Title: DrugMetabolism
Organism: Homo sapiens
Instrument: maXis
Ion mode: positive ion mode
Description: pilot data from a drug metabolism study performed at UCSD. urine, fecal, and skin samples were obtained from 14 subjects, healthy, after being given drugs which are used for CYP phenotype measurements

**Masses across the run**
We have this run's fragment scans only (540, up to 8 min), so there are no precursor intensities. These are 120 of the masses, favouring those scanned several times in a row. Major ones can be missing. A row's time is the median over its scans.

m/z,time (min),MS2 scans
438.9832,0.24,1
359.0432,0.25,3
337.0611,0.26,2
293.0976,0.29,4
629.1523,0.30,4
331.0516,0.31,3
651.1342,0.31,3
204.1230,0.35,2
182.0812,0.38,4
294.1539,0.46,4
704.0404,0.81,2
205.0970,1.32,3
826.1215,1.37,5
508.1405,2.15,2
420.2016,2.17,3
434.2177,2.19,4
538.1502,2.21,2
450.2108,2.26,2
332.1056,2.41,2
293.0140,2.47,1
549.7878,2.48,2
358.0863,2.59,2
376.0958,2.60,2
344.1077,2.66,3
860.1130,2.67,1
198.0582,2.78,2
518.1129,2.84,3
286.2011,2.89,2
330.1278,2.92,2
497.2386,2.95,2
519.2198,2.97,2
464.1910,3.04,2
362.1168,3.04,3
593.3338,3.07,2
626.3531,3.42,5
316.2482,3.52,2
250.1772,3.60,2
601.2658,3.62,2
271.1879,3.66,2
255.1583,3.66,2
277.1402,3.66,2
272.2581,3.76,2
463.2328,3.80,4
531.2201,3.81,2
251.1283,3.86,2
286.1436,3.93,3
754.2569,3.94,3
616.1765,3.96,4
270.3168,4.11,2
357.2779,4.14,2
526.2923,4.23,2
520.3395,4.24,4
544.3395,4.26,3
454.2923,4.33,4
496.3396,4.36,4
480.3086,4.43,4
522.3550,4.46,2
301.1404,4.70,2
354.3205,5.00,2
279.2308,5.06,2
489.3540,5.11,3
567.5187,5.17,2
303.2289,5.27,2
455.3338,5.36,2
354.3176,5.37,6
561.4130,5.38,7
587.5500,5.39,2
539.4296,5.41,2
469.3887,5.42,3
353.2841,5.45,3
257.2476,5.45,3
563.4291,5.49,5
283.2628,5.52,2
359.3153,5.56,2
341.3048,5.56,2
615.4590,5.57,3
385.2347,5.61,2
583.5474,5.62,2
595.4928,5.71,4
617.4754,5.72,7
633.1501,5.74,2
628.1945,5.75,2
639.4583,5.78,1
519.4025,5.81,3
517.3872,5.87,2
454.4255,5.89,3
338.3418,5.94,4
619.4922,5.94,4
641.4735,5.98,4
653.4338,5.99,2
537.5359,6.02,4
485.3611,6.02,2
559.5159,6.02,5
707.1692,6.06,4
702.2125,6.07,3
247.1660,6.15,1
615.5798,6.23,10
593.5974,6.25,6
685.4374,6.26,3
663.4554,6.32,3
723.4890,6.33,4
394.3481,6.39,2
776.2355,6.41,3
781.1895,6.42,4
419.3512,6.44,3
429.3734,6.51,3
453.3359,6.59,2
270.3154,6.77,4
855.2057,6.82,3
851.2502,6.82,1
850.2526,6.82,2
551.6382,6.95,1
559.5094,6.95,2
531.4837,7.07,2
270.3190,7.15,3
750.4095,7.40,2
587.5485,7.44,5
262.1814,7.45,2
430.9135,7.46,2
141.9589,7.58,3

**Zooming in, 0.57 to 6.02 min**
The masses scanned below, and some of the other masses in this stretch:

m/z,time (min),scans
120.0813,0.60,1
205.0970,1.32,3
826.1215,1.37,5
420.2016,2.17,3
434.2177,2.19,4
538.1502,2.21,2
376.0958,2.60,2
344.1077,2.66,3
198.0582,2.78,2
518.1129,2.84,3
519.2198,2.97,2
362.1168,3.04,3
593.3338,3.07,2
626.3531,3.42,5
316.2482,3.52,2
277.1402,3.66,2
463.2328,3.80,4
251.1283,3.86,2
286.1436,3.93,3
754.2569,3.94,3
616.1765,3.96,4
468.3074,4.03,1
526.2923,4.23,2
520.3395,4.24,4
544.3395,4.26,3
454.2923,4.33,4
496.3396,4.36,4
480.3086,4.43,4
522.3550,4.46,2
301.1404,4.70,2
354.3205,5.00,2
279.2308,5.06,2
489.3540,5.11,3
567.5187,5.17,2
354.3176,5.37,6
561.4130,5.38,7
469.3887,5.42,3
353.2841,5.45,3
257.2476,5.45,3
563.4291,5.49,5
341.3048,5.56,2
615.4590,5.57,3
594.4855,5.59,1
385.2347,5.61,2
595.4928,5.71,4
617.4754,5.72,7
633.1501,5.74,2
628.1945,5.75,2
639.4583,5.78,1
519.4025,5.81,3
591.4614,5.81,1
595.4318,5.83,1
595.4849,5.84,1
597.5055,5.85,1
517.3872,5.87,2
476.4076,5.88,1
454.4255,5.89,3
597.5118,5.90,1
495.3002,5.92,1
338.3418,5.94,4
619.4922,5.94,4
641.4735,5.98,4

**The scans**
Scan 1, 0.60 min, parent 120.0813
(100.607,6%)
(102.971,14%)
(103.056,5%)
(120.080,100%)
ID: Best ion formula, uncertain: C8H10N+. Possibly formed in the source.

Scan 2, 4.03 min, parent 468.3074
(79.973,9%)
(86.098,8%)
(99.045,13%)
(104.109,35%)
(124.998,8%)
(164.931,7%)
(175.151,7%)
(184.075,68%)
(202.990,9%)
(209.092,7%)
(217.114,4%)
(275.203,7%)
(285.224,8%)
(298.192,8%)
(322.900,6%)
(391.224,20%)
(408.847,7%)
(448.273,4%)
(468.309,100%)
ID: The ion is C22H47NO7P+. Confidence 0.99. Likely class: Glycerophospholipids.
Assigned peaks: 86.098: C5H12N+; 99.045: C5H7O2+; 124.998: C2H6O4P+; 184.075: C12H10NO+; 209.092: C8H18O4P+; 391.224: C19H36O6P+; 468.309: precursor

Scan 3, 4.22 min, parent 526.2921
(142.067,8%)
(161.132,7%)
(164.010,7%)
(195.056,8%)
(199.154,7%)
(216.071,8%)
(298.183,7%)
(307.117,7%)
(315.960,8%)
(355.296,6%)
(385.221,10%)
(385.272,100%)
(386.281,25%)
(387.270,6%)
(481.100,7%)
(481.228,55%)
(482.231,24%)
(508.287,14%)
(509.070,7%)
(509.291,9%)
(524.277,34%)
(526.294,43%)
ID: lysophosphatidylethanolamine; LPE 22:6; C27H44NO7P; [M+H]+. The chain is known only by its carbons and double bonds.
Assigned peaks: 161.132: C12H17+; 164.010: C4H7NO4P+; 355.296: C25H39O+; 385.272: C25H37O3+; 386.281: C21H41NO3P+; 481.228: C25H38O7P+ (C2H7N lost); 526.294: precursor

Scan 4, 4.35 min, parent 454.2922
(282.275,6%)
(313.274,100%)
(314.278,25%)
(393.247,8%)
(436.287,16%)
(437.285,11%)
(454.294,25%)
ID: lysophosphatidylethanolamine; LPE 16:0; C21H44NO7P; [M+H]+.
Assigned peaks: 282.275: C18H36NO+; 313.274: C19H37O3+; 454.294: precursor

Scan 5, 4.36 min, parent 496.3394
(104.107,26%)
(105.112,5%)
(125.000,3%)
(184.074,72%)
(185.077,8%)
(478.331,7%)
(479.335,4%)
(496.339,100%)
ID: LPC 16:0, C24H50NO7P, [M+H]+; lysophosphatidylcholine by its class-specific fragments.
Assigned peaks: 104.107: C5H14NO+; 125.000: C2H6O4P+; 478.331: C24H49NO6P+ (H2O lost); 496.339: precursor

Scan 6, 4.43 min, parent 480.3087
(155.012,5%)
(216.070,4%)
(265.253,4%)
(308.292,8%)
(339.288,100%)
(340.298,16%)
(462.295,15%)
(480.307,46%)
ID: LPE 18:1, C23H46NO7P, [M+H]+; lysophosphatidylethanolamine by its class-specific fragments. Double-bond position and branching are not determined.
Assigned peaks: 265.253: C18H33O+; 308.292: C20H38NO+; 339.288: C21H39O3+; 462.295: C23H45NO6P+ (H2O lost); 480.307: precursor

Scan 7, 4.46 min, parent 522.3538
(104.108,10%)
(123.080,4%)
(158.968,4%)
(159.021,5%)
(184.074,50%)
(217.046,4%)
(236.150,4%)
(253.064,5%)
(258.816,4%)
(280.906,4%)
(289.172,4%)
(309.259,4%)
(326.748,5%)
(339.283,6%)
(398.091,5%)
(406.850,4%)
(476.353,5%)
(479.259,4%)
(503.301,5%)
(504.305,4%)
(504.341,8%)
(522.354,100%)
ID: The ion is C26H53NO7P+. Confidence 0.99. Likely class: Glycerophospholipids.
Assigned peaks: 123.080: C8H11O+; 158.968: CH4O7P+; 217.046: C5H14O7P+; 309.259: C23H33+; 504.341: C26H51NO6P+ (H2O lost); 522.354: precursor

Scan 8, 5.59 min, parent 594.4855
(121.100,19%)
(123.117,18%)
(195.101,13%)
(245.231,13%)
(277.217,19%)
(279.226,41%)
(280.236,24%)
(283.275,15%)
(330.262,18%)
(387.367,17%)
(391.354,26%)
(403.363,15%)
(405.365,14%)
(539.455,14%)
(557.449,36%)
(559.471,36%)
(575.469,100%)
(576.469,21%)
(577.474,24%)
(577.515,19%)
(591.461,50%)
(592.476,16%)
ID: Losses from the precursor: H2O to 576.469. Fragments with one fitting formula: 123.117 C9H15+. No confident formula. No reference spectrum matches.

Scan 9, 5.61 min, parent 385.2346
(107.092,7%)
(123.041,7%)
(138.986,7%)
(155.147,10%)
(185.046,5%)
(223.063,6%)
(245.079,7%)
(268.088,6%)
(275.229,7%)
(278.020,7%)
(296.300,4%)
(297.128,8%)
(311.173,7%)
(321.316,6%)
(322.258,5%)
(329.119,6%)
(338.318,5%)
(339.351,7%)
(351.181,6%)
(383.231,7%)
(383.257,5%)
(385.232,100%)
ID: The ion is C22H34NaO4+. Another ion of the same compound would help confirm this.

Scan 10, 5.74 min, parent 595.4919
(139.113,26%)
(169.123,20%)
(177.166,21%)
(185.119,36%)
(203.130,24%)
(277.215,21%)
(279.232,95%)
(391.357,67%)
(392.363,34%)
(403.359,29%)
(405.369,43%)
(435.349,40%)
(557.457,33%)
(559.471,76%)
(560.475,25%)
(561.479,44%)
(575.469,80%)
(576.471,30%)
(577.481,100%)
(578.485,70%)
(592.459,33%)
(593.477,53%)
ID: Best ion formula, uncertain: C36H67O6+. Confidence 0.76.
Assigned peaks: 139.113: C9H15O+; 169.123: C10H17O2+; 277.215: C18H29O2+; 279.232: C18H31O2+; 391.357: C26H47O2+; 403.359: C27H47O2+; 405.369: C27H49O2+; 435.349: C27H47O4+; 559.471: C36H63O4+ (2 H2O lost); 577.481: C36H65O5+ (H2O lost)

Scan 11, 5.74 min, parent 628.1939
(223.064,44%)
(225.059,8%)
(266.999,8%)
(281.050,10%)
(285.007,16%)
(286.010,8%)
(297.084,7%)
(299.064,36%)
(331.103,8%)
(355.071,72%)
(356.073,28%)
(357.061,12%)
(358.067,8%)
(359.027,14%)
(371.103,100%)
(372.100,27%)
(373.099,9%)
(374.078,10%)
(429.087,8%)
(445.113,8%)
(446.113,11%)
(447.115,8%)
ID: Reads as siloxane background ion. Confidence 0.95.

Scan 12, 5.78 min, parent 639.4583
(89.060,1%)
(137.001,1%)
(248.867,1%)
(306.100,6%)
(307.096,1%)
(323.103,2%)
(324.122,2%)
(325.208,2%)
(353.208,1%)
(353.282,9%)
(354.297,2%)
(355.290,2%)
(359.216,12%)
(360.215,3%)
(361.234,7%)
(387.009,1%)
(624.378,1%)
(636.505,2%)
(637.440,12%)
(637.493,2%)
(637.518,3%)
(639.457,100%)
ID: Best ion formula, uncertain: C38H64NaO6+. This scan alone may not settle the call.

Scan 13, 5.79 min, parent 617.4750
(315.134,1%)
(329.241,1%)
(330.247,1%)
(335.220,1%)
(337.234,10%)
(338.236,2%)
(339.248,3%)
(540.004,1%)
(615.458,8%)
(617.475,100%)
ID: Ion C36H66NaO6+, likely [M+Na]+ of C36H66O6; structure open. Confidence 0.82.
Assigned peaks: 329.241: C20H34NaO2+; 617.475: precursor

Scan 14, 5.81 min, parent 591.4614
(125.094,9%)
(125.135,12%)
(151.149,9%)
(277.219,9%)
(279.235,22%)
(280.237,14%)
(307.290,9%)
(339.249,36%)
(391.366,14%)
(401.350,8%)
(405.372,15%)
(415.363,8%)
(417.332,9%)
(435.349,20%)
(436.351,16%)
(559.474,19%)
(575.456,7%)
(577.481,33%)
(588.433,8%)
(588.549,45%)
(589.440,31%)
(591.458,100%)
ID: Best ion formula, uncertain: C36H63O6+. This scan alone may not settle the call.

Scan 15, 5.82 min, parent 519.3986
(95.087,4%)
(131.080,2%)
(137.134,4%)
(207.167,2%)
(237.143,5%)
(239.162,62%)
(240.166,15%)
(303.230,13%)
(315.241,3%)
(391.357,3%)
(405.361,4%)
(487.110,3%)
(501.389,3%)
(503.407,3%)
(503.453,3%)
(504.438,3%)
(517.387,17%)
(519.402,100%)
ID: Best ion formula, uncertain: C32H55O5+. This scan alone may not settle the call. Confidence 0.69.
Assigned peaks: 239.162: C14H23O3+; 303.230: C20H31O2+; 391.357: C26H47O2+; 501.389: C32H53O4+ (H2O lost); 519.402: precursor

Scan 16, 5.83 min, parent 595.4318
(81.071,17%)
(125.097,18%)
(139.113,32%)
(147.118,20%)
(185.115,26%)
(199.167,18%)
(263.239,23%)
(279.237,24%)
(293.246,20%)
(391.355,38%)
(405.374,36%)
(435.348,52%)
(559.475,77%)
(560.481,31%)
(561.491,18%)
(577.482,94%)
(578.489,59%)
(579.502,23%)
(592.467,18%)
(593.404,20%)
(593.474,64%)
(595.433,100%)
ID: Fragments with one fitting formula: 125.097 C8H13O+. No confident formula. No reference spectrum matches.

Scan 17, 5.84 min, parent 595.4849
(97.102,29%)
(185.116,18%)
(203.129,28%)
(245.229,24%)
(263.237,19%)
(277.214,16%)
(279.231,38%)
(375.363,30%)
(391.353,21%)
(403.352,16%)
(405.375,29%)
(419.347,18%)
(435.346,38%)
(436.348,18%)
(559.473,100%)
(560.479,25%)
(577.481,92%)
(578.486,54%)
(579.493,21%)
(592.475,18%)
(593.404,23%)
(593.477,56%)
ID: Fragments with one fitting formula: 97.102 C7H13+. No confident formula. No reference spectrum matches.

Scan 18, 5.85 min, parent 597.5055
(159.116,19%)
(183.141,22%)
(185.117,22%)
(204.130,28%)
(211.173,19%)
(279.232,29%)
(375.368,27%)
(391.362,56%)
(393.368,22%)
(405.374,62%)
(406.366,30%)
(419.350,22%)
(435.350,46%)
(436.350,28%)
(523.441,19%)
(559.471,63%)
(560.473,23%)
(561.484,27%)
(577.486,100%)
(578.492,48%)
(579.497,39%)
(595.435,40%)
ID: Best ion formula, uncertain: C36H69O6+. This scan alone may not settle the call.

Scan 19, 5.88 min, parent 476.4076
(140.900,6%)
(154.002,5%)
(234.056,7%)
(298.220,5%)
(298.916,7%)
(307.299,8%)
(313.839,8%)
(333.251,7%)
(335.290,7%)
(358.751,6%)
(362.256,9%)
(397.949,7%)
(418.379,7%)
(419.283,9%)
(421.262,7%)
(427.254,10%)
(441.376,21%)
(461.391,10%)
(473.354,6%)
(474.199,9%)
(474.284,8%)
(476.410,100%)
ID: The ion is C28H55NNaO3+. Another ion of the same compound would help confirm this.

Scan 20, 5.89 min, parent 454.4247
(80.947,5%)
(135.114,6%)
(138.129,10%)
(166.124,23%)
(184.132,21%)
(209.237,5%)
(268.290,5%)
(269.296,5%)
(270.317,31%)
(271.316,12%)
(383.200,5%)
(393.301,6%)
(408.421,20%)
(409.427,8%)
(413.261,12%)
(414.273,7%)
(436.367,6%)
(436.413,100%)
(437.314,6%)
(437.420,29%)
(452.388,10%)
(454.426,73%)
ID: The ion is C28H56NO3+. This scan alone may not settle the call. Confidence 0.92.
Assigned peaks: 184.132: C10H18NO2+; 270.317: C18H40N+; 408.421: C27H54NO+ (CH2O2 lost); 436.413: C28H54NO2+ (H2O lost); 454.426: precursor

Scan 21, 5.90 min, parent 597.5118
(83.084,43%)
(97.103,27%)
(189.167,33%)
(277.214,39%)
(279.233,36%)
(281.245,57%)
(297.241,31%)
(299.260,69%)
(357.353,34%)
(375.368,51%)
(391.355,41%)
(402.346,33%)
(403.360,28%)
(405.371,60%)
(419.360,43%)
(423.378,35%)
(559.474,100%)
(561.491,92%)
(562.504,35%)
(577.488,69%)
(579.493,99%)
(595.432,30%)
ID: Best ion formula, uncertain: C36H69O6+. This scan alone may not settle the call.

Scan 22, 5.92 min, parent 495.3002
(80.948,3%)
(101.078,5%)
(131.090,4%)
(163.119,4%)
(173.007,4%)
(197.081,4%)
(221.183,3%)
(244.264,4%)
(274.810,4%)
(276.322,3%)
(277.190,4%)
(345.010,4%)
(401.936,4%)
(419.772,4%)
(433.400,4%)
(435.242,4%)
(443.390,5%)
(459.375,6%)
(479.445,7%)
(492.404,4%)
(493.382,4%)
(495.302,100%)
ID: The ion is C29H45NaO3P+. Another ion of the same compound would help confirm this.

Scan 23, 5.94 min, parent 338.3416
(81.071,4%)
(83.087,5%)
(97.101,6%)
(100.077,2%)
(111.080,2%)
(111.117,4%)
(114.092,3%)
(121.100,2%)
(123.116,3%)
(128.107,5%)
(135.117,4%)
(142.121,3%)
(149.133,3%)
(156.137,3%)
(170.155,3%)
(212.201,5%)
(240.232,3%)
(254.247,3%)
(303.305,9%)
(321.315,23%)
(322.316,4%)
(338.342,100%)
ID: C22H43NO, seen as [M+H]+: FA 22:1 amide. Double-bond position and branching are not determined.
Assigned peaks: 97.101: C7H13+; 111.080: C7H11O+; 111.117: C8H15+; 114.092: C6H12NO+; 121.100: C9H13+; 123.116: C9H15+; 128.107: C7H14NO+; 135.117: C10H15+; 142.121: C8H16NO+; 149.133: C11H17+; 156.137: C9H18NO+; 170.155: C10H20NO+; 212.201: C13H26NO+; 240.232: C15H30NO+ (C7H14 lost); 254.247: C16H32NO+ (C6H12 lost); 303.305: C22H39+ (H2O + NH3 lost); 321.315: C22H41O+ (NH3 lost); 338.342: precursor

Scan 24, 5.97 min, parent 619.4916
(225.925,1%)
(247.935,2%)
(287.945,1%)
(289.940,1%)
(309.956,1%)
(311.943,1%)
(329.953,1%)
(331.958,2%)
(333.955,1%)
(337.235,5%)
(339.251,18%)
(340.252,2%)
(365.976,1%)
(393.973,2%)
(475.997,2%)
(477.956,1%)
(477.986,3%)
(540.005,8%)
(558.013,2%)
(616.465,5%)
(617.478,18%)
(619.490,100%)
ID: Best ion formula, uncertain: C38H67O6+. This scan alone may not settle the call.

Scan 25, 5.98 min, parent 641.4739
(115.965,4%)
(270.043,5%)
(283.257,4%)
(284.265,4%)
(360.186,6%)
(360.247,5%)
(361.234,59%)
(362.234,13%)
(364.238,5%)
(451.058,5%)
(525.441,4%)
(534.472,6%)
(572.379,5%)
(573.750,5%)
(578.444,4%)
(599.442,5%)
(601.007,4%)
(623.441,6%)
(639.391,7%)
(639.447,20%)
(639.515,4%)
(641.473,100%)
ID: Best ion formula, uncertain: C40H65O6+. This scan alone may not settle the call. Confidence 0.75.
Assigned peaks: 361.234: C22H33O4+; 525.441: C39H57+; 641.473: precursor

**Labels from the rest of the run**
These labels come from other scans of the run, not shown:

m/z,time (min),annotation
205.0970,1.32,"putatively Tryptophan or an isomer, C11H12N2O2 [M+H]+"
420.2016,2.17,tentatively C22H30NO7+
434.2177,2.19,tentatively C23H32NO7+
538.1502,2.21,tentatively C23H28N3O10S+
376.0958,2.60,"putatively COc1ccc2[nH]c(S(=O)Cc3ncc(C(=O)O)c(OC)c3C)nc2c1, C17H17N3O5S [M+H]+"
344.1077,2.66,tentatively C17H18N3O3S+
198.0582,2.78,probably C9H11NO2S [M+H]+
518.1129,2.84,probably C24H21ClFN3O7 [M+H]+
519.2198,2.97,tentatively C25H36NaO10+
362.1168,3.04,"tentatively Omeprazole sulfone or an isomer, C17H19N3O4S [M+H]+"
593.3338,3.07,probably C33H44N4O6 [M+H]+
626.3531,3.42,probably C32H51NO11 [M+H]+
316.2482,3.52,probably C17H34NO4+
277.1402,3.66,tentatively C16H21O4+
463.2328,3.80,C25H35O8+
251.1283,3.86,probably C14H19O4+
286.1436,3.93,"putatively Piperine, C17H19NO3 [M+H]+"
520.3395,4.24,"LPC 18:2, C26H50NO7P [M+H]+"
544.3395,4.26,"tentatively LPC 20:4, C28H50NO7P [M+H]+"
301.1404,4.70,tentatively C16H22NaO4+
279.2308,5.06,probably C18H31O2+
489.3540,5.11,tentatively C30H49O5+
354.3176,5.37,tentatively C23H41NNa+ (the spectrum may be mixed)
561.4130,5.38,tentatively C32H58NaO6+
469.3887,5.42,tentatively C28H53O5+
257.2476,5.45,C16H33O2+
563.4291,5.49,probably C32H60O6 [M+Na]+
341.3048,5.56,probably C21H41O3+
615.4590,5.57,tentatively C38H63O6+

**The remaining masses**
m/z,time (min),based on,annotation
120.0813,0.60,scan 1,tentatively C8H10N+
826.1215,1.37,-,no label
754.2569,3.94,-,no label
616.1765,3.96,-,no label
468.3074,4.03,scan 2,C22H47NO7P+
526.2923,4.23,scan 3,"LPE 22:6, C27H44NO7P [M+H]+"
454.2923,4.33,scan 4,"LPE 16:0, C21H44NO7P [M+H]+"
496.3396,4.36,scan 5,"LPC 16:0, C24H50NO7P [M+H]+"
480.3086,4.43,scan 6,"LPE 18:1, C23H46NO7P [M+H]+"
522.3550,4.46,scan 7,C26H53NO7P+
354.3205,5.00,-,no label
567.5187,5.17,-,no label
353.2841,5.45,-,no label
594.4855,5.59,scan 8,no label
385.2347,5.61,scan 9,probably C22H34NaO4+
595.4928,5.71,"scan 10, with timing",probably [M+H]+ of the molecule that gives 617.4754 (C36H66O6)
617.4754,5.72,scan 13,probably C36H66O6 [M+Na]+
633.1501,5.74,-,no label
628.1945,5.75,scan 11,probably a siloxane background ion
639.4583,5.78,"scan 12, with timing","tentatively C38H64NaO6+, though it may just be [M+2Na-H]+ of the molecule that gives 617.4754 (C36H66O6)"
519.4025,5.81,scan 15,tentatively C32H55O5+
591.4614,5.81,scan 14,tentatively C36H63O6+
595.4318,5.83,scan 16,no label
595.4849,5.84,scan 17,no label
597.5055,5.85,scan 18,tentatively C36H69O6+
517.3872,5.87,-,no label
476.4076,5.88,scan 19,probably C28H55NNaO3+
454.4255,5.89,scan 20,probably C28H56NO3+
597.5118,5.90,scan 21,tentatively C36H69O6+
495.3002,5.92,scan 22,probably C29H45NaO3P+
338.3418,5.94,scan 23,"putatively FA 22:1 amide, C22H43NO [M+H]+, usually a lab contaminant"
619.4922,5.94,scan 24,tentatively C38H67O6+
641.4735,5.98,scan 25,tentatively C40H65O6+

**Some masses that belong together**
- At 5.72 min, 2 masses probably come from one molecule, C36H66O6: 617.4754 [M+Na]+ and 595.4928 [M+H]+.